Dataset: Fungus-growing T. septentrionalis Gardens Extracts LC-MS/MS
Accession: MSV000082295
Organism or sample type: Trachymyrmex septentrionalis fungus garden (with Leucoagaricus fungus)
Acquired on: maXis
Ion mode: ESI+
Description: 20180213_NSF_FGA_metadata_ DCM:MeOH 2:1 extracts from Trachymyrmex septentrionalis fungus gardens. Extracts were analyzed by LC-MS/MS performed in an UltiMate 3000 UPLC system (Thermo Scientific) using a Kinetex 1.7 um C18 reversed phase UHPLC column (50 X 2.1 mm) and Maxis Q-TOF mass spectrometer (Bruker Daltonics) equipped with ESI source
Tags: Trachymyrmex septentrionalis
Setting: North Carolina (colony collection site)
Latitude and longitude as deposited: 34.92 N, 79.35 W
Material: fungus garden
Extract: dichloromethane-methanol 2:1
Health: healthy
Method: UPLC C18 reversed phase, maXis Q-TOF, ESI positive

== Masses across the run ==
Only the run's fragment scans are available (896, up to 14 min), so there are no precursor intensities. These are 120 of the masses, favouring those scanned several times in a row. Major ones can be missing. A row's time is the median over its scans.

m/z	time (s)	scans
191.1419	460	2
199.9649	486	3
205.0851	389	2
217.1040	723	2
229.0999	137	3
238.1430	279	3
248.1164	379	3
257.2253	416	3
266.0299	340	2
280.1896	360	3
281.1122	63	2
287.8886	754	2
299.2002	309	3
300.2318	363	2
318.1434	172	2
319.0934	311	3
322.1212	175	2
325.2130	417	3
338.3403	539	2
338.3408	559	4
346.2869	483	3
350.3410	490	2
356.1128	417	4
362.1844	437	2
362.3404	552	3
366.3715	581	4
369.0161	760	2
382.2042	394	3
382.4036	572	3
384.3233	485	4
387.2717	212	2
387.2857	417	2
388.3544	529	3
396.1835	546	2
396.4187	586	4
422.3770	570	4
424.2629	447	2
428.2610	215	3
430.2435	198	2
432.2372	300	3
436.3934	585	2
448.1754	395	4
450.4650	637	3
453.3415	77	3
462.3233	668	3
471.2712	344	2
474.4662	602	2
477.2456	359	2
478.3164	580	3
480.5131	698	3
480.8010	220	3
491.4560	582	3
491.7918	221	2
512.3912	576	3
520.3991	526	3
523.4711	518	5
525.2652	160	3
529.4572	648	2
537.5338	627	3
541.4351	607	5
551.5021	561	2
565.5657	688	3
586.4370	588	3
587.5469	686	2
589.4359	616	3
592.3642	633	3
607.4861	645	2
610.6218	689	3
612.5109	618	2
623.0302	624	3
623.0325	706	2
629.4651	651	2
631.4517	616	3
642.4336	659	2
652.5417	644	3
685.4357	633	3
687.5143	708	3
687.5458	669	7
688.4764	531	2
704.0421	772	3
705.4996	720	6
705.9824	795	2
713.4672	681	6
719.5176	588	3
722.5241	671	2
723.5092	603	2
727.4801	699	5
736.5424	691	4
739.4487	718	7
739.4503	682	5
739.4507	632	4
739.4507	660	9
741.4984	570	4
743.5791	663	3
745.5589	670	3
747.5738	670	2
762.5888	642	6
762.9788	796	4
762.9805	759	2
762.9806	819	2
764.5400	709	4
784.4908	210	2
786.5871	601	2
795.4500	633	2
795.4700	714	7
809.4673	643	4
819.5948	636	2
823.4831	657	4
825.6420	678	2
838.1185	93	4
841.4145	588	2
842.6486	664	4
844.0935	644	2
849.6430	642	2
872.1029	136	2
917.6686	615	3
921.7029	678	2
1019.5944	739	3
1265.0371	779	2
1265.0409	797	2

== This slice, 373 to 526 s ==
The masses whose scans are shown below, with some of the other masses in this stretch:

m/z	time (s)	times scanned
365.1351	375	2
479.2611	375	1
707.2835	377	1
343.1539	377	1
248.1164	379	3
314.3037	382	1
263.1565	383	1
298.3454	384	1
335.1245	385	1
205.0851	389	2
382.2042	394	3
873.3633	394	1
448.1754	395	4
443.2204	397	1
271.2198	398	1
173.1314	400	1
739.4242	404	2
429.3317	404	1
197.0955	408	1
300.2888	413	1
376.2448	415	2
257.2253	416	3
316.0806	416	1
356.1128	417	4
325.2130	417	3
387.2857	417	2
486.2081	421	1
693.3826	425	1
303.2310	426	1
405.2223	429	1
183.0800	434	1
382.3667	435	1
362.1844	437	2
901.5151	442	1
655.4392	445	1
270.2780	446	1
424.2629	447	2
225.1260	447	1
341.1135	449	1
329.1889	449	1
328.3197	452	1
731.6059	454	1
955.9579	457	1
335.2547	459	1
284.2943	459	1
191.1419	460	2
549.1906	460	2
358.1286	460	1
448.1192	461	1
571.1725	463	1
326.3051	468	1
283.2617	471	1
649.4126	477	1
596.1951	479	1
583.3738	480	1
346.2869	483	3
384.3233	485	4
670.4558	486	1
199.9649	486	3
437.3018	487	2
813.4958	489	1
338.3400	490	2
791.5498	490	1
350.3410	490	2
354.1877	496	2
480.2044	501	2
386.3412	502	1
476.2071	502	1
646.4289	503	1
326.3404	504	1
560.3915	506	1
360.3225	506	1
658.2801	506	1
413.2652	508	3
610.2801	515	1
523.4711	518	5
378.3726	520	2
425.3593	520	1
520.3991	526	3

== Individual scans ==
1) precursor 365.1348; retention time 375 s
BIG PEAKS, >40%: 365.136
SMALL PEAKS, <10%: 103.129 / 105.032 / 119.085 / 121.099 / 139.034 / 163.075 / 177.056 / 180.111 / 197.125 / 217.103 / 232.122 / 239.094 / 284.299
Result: Tentative composition C20H22NaO5+.

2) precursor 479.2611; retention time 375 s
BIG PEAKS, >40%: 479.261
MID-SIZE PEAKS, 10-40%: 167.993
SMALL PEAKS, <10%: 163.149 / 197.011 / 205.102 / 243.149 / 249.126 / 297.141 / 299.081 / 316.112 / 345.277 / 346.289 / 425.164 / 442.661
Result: Tentative composition C24H40NaO8+. This ion alone may not settle the call.

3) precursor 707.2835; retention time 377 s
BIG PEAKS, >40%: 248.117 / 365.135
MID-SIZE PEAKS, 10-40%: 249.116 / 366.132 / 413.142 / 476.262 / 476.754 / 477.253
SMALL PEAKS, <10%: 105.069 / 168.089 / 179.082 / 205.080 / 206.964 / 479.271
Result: No confident match or formula.

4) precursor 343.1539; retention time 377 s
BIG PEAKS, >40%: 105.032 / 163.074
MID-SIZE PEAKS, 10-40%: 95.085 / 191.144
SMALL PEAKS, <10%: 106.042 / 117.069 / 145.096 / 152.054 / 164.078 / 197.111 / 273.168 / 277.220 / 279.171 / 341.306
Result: Tentatively Di(propylene glycol) dibenzoate, CC(COCC(C)OC(=O)c1ccccc1)OC(=O)c1ccccc1 (C20H22O5, [M+H]+). Likely class: Benzene and substituted derivatives. A better scan would help confirm this.
Assigned peaks: 95.085 C7H11+; 105.032 C7H5O+; 163.074 C10H11O2+; 191.144 C13H19O+
Chance of each structure for C20H22O5 [M+H]+: 0.57 Di(propylene glycol) dibenzoate, CC(COCC(C)OC(=O)c1ccccc1)OC(=O)c1ccccc1; 0.10 2-(2-benzoyloxypropoxy)propyl benzoate, CC(COC(=O)c1ccccc1)OCC(C)OC(=O)c1ccccc1; 0.09 3-(3-benzoyloxypropoxy)propyl benzoate, O=C(OCCCOCCCOC(=O)c1ccccc1)c1ccccc1; 0.08 2-(1-benzoyloxypropan-2-yloxy)propyl benzoate, CC(COC(=O)c1ccccc1)OC(C)COC(=O)c1ccccc1; 0.16 none of these

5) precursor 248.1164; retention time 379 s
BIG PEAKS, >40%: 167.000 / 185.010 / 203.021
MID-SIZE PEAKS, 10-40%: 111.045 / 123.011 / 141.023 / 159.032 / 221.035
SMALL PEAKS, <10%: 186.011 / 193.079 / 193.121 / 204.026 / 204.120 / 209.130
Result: Reads as metal adduct ion.

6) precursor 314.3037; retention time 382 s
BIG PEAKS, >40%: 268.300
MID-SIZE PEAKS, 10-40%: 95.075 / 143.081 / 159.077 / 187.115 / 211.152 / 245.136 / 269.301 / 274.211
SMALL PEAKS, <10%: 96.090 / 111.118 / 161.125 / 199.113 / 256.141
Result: Tentative composition C19H40NO2+. Much of the strong signal is not assigned to this ion.

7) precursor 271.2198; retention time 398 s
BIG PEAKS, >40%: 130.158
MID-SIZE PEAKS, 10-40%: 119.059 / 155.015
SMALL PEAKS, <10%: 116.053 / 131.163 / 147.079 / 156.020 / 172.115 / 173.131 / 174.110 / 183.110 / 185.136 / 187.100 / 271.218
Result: C15H31N2S+; most likely C15H30N2S as [M+H]+. No structure assigned.

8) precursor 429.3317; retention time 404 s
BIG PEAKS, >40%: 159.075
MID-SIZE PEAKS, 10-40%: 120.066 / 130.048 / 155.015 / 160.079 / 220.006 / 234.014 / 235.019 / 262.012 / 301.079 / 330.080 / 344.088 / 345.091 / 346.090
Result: Tentative composition C23H45N2O5+. Much of the strong signal is not assigned to this ion.

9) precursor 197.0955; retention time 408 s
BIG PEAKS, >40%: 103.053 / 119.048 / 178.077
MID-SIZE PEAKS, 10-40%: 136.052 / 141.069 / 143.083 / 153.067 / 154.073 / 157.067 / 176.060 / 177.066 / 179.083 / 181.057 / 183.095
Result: C14H13O+; most likely C14H12O as [M+H]+. No structure assigned.
Assigned peaks: 103.053 C8H7+ (loss of C6H6O); 119.048 C8H7O+ (loss of C6H6); 178.077 C14H10+•
Chance of each structure for C14H12O [M+H]+: 0.29 stilben-4-ol, Oc1ccc(C=Cc2ccccc2)cc1; 0.05 8-phenyloct-5-en-3,7-diyn-1-ol, OCCC#CC=CC#Cc1ccccc1; 0.66 none of these

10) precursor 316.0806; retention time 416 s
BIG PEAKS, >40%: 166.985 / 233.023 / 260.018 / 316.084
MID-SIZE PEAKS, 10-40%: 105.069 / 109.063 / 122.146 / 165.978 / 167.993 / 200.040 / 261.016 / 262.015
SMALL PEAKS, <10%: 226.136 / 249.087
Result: Losses from the precursor: C4H8 to 260.018.

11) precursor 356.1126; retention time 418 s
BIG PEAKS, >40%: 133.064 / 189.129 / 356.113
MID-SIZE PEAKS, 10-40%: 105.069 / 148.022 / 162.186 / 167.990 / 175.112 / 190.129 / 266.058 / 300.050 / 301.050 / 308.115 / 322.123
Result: Losses from the precursor: C4H8 to 300.050.

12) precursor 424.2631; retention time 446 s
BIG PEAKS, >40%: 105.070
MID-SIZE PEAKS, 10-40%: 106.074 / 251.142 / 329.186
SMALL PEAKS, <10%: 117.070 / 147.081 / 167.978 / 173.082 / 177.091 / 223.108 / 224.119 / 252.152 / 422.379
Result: C30H34NO+; most likely C30H30O as [M+NH4]+. No structure assigned.
Assigned peaks: 105.070 C8H9+; 147.081 C10H11O+; 251.142 C18H19O+
Chance of each structure for C30H30O [M+NH4]+: 0.22 2,4,5-tris(1-phenylethyl)phenol, CC(c1ccccc1)c1cc(C(C)c2ccccc2)c(C(C)c2ccccc2)cc1O; 0.20 2,3,6-tris(1-phenylethyl)phenol, CC(c1ccccc1)c1ccc(C(C)c2ccccc2)c(C(C)c2ccccc2)c1O; 0.15 2,4,6-tris(1-phenylethyl)phenol, CC(c1ccccc1)c1cc(C(C)c2ccccc2)c(O)c(C(C)c2ccccc2)c1; 0.06 2,3,5-tris(1-phenylethyl)phenol, CC(c1ccccc1)c1cc(O)c(C(C)c2ccccc2)c(C(C)c2ccccc2)c1; 0.04 3,4,5-tris(1-phenylethyl)phenol, CC(c1ccccc1)c1cc(O)cc(C(C)c2ccccc2)c1C(C)c1ccccc1; 0.33 none of these

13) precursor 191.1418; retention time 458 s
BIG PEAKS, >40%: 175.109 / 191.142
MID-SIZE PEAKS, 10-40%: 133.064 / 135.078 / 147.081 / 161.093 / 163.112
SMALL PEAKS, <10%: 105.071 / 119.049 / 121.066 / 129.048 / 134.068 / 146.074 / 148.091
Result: Tentative composition C13H19O+.

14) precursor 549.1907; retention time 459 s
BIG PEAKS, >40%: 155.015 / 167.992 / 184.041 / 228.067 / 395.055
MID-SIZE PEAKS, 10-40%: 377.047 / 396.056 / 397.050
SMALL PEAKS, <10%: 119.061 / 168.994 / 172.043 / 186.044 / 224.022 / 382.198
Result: C27H37N2O4S3+; most likely C27H36N2O4S3 as [M+H]+. No structure assigned.
Assigned peaks: 119.061 C7H7N2+; 155.015 C7H7O2S+; 167.992 C7H6NS2+; 172.043 C7H10NO2S+; 184.041 C11H6NO2+; 228.067 C13H10NO3+; 377.047 C17H17N2O2S3+; 395.055 C17H19N2O3S3+; 397.050 C17H19NO4S3+•

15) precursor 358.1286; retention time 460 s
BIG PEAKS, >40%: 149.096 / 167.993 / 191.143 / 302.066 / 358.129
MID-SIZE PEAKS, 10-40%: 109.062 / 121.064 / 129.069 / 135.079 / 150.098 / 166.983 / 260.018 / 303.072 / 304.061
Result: Tentative composition C20H24NOS2+.
Assigned peaks: 121.064 C8H9O+; 149.096 C10H13O+; 167.993 C7H6NS2+; 191.143 C13H19O+; 260.018 C13H10NOS2+ (loss of C7H14); 302.066 C16H16NOS2+ (loss of C4H8); 358.129 C20H24NOS2+ precursor
Chance of each structure for C20H23NOS2 [M+H]+: 0.20 CC(C)c1cc(Cn2c(=S)sc3ccccc32)cc(C(C)C)c1O; 0.17 CC(C)c1cc(Cn2c(=S)sc3ccccc32)c(O)c(C(C)C)c1; 0.63 none of these

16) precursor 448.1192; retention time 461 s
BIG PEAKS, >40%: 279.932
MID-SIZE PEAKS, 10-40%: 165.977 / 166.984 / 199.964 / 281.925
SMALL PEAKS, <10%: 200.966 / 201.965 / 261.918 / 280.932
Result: Tentative formulas, best first: C12H28NNaO13P+ 0.09.

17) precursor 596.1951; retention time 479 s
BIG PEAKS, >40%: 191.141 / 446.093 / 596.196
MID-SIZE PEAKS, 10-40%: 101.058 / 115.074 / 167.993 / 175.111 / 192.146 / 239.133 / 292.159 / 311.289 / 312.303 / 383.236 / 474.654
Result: Unassigned.

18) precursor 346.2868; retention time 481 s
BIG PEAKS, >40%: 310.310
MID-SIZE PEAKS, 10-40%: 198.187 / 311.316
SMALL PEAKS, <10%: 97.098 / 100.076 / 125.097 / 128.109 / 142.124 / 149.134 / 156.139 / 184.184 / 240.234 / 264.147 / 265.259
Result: Tentative composition C20H41ClNO+.
Assigned peaks: 125.097 C8H13O+; 156.139 C9H18NO+; 198.187 C12H24NO+; 310.310 C20H40NO+ (loss of HCl)

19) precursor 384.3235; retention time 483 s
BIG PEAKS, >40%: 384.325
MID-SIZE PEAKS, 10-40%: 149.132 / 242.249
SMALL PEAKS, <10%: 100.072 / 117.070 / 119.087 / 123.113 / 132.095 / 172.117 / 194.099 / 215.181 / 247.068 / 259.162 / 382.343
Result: Tentative composition C26H42NO+. A better scan would help confirm this.

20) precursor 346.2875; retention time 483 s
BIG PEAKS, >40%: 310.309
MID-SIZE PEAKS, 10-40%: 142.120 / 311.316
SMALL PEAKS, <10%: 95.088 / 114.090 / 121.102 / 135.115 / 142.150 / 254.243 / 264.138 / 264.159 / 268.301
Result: Tentative composition C20H41ClNO+. A better scan would help confirm this.
Assigned peaks: 268.301 C18H38N+ (loss of C2H3ClO); 310.309 C20H40NO+ (loss of HCl)

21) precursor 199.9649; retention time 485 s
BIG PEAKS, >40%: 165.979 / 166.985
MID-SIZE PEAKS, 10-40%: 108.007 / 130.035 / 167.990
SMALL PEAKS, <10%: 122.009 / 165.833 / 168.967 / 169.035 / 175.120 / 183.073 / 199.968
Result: Tentative composition C7H6NS3+. A better scan would help confirm this.
Assigned peaks: 165.979 C7H4NS2+ (loss of H2S); 166.985 C7H5NS2+•; 199.968 C7H6NS3+ precursor

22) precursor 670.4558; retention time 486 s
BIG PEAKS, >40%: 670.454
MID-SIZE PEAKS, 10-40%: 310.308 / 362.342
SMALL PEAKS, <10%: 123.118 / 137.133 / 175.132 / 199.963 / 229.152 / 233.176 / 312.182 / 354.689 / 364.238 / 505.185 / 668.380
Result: Small ions: 137.133 C10H17+, 123.118 C9H15+.

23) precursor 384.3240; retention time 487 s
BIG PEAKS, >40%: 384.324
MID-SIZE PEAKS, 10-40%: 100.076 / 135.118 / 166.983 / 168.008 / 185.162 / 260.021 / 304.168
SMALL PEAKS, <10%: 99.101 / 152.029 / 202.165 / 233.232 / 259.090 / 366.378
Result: Small ions: 135.118 C10H15+, 100.076 C5H10NO+.

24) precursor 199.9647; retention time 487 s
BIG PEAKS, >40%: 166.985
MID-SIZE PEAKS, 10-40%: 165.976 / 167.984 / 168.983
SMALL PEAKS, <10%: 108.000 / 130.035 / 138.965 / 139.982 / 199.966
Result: Tentative composition C7H6NS3+. A better scan would help confirm this.

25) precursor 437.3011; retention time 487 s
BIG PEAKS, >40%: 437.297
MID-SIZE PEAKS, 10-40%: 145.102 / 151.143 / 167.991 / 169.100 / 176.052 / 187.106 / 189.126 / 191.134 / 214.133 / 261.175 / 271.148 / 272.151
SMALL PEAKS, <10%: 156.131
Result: Small ions: 145.102 C11H13+.

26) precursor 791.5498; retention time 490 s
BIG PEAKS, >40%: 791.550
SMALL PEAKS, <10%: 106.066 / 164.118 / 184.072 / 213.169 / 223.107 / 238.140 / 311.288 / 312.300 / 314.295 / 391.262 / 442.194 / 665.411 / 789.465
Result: Small ions: 106.066 C7H8N+.

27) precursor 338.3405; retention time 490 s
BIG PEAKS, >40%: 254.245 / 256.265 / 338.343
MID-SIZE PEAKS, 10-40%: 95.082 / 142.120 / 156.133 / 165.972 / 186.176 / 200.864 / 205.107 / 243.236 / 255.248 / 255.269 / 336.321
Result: Tentative composition C22H44NO+. Much of the strong signal is not assigned to this ion.

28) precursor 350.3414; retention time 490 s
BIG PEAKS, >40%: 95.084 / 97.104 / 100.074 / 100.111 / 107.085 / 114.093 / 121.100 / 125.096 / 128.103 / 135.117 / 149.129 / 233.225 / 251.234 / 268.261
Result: Small ions: 135.117 C10H15+, 114.093 C6H12NO+.

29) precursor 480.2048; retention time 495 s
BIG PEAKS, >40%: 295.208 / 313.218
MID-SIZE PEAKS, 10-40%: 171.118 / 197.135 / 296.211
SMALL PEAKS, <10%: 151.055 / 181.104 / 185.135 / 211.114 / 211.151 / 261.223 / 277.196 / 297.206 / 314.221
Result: Tentative composition C25H38NO2S3+.
Assigned peaks: 151.055 C12H7+; 171.118 C13H15+; 181.104 C11H17S+; 185.135 C11H21S+; 197.135 C12H21S+; 211.114 C12H19OS+; 211.151 C13H23S+; 295.208 C18H31OS+; 313.218 C18H33O2S+

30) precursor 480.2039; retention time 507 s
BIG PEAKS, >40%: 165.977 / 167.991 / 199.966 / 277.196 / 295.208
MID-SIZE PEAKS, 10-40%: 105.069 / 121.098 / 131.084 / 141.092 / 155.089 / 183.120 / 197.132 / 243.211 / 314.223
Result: Small ions: 141.092 C8H13O2+.

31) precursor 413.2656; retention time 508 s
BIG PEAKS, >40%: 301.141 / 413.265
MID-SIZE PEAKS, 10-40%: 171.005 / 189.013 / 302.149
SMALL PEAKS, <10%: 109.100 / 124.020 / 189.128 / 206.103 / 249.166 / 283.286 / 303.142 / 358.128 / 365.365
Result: [M+Na]+ of C24H38O4; a weak lead is Diisooctyl phthalate, CC(C)CCCCCOC(=O)c1ccccc1C(=O)OCCCCCC(C)C or something close to it. Likely class: Benzene and substituted derivatives.
Assigned peaks: 109.100 C8H13+; 189.128 C13H17O+; 301.141 C16H22NaO4+; 302.149 C16H23NaO4+•; 413.265 C24H38NaO4+ precursor

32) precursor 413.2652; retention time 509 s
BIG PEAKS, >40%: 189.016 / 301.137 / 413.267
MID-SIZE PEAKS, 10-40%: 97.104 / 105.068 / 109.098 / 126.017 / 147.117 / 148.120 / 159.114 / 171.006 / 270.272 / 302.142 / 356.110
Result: Composition C24H38NaO4+; not identified further.

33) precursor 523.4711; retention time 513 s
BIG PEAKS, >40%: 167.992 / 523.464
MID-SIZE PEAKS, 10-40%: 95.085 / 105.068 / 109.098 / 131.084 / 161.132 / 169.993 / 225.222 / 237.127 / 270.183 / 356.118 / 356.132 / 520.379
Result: Small ions: 161.132 C12H17+, 95.085 C7H11+.

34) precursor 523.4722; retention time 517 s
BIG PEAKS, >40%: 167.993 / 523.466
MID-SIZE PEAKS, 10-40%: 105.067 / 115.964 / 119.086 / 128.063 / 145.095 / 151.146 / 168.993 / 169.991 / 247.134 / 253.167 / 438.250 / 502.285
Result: Small ions: 119.086 C9H11+.

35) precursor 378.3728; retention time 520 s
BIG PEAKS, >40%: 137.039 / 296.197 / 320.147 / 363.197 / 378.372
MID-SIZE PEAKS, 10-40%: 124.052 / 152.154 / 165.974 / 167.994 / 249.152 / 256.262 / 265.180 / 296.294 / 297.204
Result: Tentative composition C25H48NO+. A better scan would help confirm this.

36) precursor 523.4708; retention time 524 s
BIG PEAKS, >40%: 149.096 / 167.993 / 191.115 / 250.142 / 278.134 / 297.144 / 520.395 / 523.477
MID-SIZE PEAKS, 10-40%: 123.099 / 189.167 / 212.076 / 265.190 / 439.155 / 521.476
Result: Unassigned.

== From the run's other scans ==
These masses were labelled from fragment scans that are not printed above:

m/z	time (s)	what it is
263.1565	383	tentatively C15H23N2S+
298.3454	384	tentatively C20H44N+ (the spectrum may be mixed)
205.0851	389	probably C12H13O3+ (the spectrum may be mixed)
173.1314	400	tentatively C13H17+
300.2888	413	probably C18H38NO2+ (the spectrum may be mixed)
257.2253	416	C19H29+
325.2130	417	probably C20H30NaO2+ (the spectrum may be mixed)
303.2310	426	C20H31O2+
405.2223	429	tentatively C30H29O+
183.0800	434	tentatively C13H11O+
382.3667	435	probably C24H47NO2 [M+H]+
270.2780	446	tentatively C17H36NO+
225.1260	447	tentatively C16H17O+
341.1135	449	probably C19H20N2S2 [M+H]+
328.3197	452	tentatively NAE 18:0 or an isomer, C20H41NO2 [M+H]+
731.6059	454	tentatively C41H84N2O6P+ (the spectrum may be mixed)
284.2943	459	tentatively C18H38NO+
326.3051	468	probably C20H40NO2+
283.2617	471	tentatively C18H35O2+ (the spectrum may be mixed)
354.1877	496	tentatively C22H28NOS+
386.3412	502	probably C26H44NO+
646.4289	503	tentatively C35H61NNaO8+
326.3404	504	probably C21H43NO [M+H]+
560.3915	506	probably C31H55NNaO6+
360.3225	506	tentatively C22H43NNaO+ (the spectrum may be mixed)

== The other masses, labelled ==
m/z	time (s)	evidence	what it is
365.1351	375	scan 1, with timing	probably [M+Na]+ of the molecule that gives 343.1539 (tentatively Di(propylene glycol) dibenzoate), usually a lab contaminant
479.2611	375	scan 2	tentatively C24H40NaO8+
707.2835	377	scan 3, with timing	probably [2M+Na]+ of the molecule that gives 343.1539 (tentatively Di(propylene glycol) dibenzoate), usually a lab contaminant
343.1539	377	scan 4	tentatively Di(propylene glycol) dibenzoate, C20H22O5 [M+H]+, usually a lab contaminant
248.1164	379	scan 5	probably a metal adduct ion
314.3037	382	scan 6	tentatively C19H40NO2+ (the spectrum may be mixed)
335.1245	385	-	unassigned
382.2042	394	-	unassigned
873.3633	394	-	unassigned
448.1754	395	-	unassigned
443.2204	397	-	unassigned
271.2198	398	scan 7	probably C15H30N2S [M+H]+
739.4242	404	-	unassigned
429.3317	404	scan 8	tentatively C23H45N2O5+ (the spectrum may be mixed)
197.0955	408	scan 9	probably C14H12O [M+H]+
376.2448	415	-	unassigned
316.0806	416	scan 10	unassigned
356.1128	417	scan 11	unassigned
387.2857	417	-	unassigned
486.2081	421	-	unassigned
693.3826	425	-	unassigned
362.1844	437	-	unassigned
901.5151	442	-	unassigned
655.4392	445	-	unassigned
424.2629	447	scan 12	probably C30H30O [M+NH4]+
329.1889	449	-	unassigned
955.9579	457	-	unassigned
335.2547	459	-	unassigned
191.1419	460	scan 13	tentatively C13H19O+
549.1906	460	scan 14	probably C27H36N2O4S3 [M+H]+
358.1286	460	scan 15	tentatively C20H24NOS2+
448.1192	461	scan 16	unassigned
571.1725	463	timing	probably [M+Na]+ of the molecule that gives 549.1906 (C27H36N2O4S3)
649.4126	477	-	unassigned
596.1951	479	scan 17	unassigned
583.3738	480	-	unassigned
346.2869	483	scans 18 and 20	tentatively C20H41ClNO+
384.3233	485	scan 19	tentatively C26H42NO+
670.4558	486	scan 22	unassigned
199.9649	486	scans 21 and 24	tentatively C7H6NS3+
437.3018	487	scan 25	unassigned
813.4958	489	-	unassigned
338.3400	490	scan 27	tentatively C22H44NO+ (the spectrum may be mixed)
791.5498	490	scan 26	unassigned
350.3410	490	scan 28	unassigned
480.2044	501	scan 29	tentatively C25H38NO2S3+
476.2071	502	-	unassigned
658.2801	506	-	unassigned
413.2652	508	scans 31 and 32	tentatively Diisooctyl phthalate or an isomer, C24H38O4 [M+Na]+, usually a lab contaminant
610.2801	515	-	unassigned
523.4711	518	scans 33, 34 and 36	unassigned
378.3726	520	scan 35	tentatively C25H48NO+
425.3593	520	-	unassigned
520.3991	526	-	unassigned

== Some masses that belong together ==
- At 377 s, 3 masses probably come from one molecule, tentatively Di(propylene glycol) dibenzoate (C20H22O5), usually a lab contaminant: 343.1539 [M+H]+, 365.1351 [M+Na]+ and 707.2835 [2M+Na]+.
- At 460 s, 2 masses probably come from one molecule, C27H36N2O4S3: 549.1906 [M+H]+ and 571.1725 [M+Na]+.